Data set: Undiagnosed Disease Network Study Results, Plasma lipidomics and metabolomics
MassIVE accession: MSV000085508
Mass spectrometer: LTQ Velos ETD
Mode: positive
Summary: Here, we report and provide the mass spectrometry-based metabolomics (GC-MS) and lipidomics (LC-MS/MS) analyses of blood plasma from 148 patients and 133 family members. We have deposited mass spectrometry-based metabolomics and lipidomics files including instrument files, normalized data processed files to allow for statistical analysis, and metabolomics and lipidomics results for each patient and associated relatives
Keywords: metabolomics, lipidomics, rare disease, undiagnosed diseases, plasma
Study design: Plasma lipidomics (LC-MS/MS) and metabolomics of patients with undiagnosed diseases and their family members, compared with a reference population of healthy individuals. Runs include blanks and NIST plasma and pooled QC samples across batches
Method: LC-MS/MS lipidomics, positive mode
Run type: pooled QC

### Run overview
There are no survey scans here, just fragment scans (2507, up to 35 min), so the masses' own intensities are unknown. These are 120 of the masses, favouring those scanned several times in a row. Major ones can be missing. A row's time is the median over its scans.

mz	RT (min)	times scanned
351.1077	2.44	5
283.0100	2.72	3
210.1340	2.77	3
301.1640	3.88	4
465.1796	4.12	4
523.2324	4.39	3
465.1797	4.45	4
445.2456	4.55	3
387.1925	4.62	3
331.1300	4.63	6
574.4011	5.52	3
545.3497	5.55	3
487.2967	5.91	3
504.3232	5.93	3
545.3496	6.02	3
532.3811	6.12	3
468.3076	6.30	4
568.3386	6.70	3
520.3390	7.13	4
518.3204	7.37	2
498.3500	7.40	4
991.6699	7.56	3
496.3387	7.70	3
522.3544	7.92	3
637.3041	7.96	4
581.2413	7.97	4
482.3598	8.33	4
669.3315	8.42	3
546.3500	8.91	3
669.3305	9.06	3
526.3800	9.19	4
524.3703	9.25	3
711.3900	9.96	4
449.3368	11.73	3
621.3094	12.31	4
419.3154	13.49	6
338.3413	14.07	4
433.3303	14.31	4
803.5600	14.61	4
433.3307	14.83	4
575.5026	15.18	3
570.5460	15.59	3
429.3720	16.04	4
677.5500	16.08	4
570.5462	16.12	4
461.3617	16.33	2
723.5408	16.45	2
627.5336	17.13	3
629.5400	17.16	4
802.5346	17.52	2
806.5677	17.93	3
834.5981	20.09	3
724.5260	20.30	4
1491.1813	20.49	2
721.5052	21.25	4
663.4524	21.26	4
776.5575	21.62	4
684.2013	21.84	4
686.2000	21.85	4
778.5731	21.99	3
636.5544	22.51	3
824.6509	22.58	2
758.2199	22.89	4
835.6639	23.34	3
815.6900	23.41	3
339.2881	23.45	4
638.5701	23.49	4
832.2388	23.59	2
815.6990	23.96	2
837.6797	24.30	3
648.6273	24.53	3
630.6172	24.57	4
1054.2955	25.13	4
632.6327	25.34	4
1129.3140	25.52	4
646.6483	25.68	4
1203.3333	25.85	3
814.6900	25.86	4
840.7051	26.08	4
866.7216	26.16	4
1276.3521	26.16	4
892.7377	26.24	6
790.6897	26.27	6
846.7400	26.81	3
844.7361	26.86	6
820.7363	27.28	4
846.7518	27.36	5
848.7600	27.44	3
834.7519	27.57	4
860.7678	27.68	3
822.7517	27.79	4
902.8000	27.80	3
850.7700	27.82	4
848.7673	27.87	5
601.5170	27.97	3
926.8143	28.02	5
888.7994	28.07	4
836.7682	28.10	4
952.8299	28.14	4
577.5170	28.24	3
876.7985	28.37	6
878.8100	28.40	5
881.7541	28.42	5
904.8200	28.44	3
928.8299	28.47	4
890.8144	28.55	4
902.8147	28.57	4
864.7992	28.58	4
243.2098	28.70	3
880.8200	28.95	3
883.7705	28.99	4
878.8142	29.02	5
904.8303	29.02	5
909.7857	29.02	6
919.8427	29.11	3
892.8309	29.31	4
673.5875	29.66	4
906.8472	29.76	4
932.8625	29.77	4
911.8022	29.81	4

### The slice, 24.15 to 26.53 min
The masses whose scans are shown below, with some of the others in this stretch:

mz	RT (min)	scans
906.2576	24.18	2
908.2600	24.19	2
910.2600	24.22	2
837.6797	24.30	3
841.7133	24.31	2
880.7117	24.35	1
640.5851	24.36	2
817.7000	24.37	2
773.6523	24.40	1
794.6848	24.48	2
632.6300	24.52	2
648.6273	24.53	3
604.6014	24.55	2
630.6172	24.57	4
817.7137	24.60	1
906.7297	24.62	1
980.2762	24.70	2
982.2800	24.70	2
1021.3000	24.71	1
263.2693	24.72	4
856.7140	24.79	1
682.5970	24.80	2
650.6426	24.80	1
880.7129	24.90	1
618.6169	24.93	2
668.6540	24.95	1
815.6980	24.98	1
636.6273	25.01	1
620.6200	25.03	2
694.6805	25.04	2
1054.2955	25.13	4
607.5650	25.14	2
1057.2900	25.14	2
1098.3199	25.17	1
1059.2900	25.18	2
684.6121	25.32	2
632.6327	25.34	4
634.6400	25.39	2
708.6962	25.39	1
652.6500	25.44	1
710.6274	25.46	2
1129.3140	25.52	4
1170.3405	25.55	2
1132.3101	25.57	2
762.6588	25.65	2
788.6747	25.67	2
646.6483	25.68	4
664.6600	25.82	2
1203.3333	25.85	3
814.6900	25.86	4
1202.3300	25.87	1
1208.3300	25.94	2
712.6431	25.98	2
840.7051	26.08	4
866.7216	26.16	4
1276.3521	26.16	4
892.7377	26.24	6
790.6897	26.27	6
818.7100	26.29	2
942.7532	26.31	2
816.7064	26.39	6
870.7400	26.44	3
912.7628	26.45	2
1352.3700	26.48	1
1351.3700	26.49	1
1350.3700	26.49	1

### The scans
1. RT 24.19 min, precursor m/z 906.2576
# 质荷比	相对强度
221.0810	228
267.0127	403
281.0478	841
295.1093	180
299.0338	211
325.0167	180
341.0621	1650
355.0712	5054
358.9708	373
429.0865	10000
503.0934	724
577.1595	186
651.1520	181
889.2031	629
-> Reads as siloxane background ion. A better scan would help confirm this. Confidence 0.93.

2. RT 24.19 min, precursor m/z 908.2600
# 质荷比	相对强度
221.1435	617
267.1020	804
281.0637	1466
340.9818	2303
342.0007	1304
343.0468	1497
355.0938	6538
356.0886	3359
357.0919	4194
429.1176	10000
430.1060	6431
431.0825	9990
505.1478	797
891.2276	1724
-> Reads as siloxane background ion. A better scan would help confirm this. Confidence 0.93.

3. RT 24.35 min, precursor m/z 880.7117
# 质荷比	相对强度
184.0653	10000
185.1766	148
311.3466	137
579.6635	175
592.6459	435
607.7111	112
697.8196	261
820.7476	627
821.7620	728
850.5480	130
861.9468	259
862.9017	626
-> Ion formula probably C52H99NO7P+. A better scan would help confirm this. Confidence 0.84.

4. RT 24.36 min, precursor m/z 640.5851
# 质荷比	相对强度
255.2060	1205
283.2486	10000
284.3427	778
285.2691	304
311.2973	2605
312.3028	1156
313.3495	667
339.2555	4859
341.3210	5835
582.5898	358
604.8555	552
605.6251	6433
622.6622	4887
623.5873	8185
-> Composition C39H78NO5+; not identified further. A better scan would help confirm this.

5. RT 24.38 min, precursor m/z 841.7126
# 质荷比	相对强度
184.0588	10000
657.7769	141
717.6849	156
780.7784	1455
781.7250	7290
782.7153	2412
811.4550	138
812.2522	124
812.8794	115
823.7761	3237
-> Ion formula probably C49H98N2O6P+. A better scan would help confirm this.

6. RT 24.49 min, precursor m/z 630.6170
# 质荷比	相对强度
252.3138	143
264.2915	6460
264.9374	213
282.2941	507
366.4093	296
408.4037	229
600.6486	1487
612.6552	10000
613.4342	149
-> Composition C42H80NO2+; not identified further. A better scan would help confirm this. Some main peaks are unassigned, so the spectrum may be mixed.

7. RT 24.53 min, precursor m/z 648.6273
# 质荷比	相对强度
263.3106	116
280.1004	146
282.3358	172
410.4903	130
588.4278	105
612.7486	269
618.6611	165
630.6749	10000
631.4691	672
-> Composition C42H82NO3+; not identified further. A better scan would help confirm this. Some main peaks are unassigned, so the spectrum may be mixed.

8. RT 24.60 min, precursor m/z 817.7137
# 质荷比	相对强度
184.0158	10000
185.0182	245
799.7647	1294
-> Ion formula probably C47H98N2O6P+. Confidence 0.64.
Assigned peaks: 184.0158: C7H7NO3P+

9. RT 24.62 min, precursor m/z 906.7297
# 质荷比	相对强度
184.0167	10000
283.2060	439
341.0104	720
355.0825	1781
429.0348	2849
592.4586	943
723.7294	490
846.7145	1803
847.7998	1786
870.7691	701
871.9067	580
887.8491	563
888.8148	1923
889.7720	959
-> Ion formula probably C54H101NO7P+. A better scan would help confirm this.

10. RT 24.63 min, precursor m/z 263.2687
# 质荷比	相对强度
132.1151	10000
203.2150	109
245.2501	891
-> Ion formula probably C14H35N2O2+. A better scan would help confirm this. Confidence 0.73.

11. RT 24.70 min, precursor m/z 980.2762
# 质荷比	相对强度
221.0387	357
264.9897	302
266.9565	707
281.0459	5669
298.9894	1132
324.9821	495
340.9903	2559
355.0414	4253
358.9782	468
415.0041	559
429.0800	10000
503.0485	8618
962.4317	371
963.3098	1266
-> Reads as siloxane background ion. A better scan would help confirm this. Confidence 0.93.

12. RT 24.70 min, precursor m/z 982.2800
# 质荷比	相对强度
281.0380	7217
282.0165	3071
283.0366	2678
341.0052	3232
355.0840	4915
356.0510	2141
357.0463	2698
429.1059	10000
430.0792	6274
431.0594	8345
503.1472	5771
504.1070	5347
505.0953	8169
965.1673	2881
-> Ion formula probably C43H52NO25+. A better scan would help confirm this. Confidence 0.78.
Assigned peaks: 355.0840: C22H13NO4+• | 356.0510: C18H12O8+• | 357.0463: C17H11NO8+• | 429.1059: C21H19NO9+• | 431.0594: C20H15O11+ | 503.1472: C32H23O6+ | 504.1070: C30H18NO7+ | 505.0953: C23H21O13+

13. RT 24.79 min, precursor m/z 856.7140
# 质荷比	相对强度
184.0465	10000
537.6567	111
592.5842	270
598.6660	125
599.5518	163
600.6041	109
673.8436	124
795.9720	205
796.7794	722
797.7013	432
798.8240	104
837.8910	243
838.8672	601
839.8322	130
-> Composition C50H99NO7P+; not identified further. A better scan would help confirm this.

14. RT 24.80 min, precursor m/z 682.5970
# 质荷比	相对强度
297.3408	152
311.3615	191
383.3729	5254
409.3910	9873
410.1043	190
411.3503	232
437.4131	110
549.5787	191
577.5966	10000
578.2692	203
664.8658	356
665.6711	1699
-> Composition C41H80NO6+; not identified further. A better scan would help confirm this.

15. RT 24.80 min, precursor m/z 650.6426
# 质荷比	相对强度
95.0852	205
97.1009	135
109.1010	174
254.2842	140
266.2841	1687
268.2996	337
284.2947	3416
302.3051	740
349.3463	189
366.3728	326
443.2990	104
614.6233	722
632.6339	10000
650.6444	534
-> Tentatively the lipid Cer 42:1;O2 (C42H83NO3, [M+H]+). Confidence 0.67.
Assigned peaks: 266.2841: C18H36N+ | 284.2947: C18H38NO+ | 302.3051: C18H40NO2+ | 614.6233: C42H80NO+ loss of 2 H2O | 632.6339: C42H82NO2+ loss of H2O | 650.6444: C42H84NO3+ (precursor)

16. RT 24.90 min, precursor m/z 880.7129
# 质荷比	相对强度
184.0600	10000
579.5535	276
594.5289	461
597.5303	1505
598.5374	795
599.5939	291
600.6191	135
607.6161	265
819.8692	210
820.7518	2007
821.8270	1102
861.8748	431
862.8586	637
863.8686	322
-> Tentatively the lipid PC O-44:4 (C52H98NO7P, [M+H]+). A better scan would help confirm this. Confidence 0.68.
Assigned peaks: 184.0600: C8H10NO4+

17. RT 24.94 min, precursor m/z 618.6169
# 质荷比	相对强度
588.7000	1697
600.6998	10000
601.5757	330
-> Reads as inorganic or metal-containing ion. A better scan would help confirm this. Confidence 0.78.

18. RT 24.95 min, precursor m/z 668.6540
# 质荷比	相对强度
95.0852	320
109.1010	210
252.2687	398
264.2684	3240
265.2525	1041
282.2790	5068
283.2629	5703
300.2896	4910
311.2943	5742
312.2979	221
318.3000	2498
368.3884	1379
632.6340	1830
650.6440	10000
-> Probably Cer 42:0;O3, C42H85NO4, as [M+H]+. Confidence 0.75.
Assigned peaks: 264.2684: C18H34N+ | 265.2525: C18H33O+ | 282.2790: C18H36NO+ | 283.2629: C18H35O2+ | 300.2896: C18H38NO2+ | 311.2943: C20H39O2+ | 318.3000: C18H40NO3+ | 368.3884: C24H50NO+ | 632.6340: C42H82NO2+ loss of 2 H2O | 650.6440: C42H84NO3+ loss of H2O

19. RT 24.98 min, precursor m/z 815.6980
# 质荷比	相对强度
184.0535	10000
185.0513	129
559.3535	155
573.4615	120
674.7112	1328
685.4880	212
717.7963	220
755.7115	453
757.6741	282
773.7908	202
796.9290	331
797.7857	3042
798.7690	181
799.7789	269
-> Ion formula probably C47H96N2O6P+. A better scan would help confirm this.

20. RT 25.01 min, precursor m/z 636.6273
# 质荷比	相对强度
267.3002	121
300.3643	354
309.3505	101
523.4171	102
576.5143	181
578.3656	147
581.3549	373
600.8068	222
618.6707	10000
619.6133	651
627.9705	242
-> Reads as inorganic or metal-containing ion. Confidence 0.80.

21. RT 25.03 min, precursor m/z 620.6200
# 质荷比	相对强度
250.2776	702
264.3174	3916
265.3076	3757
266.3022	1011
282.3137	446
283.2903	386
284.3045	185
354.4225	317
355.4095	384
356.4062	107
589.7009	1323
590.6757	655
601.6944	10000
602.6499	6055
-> Reads as inorganic or metal-containing ion. A better scan would help confirm this. Confidence 0.78.

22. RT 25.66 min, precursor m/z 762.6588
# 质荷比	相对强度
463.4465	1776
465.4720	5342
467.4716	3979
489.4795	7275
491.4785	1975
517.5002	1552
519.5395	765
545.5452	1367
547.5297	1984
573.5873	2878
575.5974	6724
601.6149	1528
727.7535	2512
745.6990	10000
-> Ion formula probably C47H88NO6+. A better scan would help confirm this.

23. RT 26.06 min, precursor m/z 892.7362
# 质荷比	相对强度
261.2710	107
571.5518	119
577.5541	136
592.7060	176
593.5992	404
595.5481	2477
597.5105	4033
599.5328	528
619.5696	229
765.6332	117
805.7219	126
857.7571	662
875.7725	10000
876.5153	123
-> Composition C57H98NO6+; not identified further. A better scan would help confirm this. Some main peaks are unassigned, so the spectrum may be mixed.

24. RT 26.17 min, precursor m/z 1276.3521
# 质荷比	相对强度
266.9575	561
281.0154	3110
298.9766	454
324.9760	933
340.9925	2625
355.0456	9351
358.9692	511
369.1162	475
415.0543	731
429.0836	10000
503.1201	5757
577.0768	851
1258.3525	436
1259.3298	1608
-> Reads as siloxane background ion. A better scan would help confirm this. Confidence 0.93.

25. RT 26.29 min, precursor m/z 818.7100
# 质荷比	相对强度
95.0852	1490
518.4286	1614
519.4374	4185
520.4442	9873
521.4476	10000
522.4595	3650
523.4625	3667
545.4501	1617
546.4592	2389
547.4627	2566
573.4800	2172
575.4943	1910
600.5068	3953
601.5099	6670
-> Low-mass fragments fit 95.0852 C7H11+.

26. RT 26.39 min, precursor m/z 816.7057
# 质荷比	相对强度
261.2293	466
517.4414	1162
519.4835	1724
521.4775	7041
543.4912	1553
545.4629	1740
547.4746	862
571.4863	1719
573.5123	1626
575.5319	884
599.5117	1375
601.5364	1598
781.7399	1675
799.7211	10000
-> Composition C51H94NO6+; not identified further.

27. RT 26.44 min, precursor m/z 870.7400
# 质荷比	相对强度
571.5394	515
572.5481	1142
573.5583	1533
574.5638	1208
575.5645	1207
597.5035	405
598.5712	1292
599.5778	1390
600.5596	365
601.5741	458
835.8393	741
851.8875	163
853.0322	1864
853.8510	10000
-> Ion formula probably C55H98NO6+. What was isolated is the M+2 isotope of that ion.

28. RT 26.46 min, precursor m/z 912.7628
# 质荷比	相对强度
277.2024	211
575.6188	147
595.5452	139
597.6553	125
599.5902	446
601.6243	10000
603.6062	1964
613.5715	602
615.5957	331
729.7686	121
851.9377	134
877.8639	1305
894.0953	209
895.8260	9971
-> Ion formula probably C57H102NO7+. A better scan would help confirm this.

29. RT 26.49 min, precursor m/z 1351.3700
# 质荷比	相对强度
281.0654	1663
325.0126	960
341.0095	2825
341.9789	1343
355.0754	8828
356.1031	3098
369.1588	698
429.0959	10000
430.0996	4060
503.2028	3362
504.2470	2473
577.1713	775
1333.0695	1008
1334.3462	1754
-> Reads as siloxane background ion. A better scan would help confirm this. Confidence 0.93.

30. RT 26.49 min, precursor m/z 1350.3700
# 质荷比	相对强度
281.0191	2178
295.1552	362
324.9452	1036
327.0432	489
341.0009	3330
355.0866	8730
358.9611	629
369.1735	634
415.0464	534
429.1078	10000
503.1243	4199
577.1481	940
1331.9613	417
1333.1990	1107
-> Reads as siloxane background ion. A better scan would help confirm this. Confidence 0.93.

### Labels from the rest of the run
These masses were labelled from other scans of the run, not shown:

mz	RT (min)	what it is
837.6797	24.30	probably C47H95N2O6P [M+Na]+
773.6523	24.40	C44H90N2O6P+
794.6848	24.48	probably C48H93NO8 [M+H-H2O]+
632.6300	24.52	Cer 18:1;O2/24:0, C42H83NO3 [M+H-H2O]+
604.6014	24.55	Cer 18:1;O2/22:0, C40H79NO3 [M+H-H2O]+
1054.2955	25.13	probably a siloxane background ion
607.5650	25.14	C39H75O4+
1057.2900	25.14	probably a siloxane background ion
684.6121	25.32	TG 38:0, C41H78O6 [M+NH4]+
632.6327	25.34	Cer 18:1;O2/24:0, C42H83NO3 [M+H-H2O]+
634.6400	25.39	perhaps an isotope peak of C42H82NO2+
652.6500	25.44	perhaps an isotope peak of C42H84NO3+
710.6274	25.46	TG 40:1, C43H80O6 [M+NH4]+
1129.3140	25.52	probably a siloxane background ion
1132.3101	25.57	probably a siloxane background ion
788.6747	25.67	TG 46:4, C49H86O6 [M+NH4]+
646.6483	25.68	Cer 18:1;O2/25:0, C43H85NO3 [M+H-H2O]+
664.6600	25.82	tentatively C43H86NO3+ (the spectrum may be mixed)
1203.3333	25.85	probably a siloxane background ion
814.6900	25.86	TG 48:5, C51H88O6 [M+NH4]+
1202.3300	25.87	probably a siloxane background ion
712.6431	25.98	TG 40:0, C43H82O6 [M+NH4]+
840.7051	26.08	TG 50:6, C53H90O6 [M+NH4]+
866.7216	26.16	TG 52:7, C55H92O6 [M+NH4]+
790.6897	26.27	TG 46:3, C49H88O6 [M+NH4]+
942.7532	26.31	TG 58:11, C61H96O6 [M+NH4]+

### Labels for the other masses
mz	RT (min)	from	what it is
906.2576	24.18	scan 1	probably a siloxane background ion
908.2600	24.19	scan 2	probably a siloxane background ion
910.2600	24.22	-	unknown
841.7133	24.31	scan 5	tentatively C49H98N2O6P+
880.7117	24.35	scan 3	tentatively C52H99NO7P+
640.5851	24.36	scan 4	probably C39H78NO5+
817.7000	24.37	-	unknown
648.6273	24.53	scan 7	probably C42H82NO3+ (the spectrum may be mixed)
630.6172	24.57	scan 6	probably C42H80NO2+ (the spectrum may be mixed)
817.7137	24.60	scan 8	tentatively C47H98N2O6P+
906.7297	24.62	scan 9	tentatively C54H101NO7P+
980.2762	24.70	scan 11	probably a siloxane background ion
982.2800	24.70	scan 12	tentatively C43H52NO25+
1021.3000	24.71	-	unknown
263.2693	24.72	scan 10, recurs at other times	tentatively C14H35N2O2+ (perhaps background, or a peak's tail)
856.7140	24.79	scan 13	probably C50H99NO7P+
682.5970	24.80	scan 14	probably C41H80NO6+
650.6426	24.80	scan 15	tentatively Cer 42:1;O2, C42H83NO3 [M+H]+
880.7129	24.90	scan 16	tentatively PC O-44:4, C52H98NO7P [M+H]+
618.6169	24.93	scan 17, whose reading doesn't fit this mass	unknown
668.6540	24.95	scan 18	likely Cer 42:0;O3, C42H85NO4 [M+H]+
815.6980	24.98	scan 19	tentatively C47H96N2O6P+
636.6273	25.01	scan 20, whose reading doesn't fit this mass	unknown
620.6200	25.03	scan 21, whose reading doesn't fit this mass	unknown
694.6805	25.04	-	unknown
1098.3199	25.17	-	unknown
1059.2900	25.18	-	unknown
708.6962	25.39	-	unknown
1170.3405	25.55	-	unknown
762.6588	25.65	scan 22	tentatively C47H88NO6+
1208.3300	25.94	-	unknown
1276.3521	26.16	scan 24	probably a siloxane background ion
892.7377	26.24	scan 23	probably C57H98NO6+ (the spectrum may be mixed)
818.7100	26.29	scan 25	unknown
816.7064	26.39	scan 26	probably C51H94NO6+
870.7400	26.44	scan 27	perhaps an isotope peak of C55H98NO6+
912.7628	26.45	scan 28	tentatively C57H102NO7+
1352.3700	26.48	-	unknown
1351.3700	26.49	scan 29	probably a siloxane background ion
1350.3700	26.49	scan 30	probably a siloxane background ion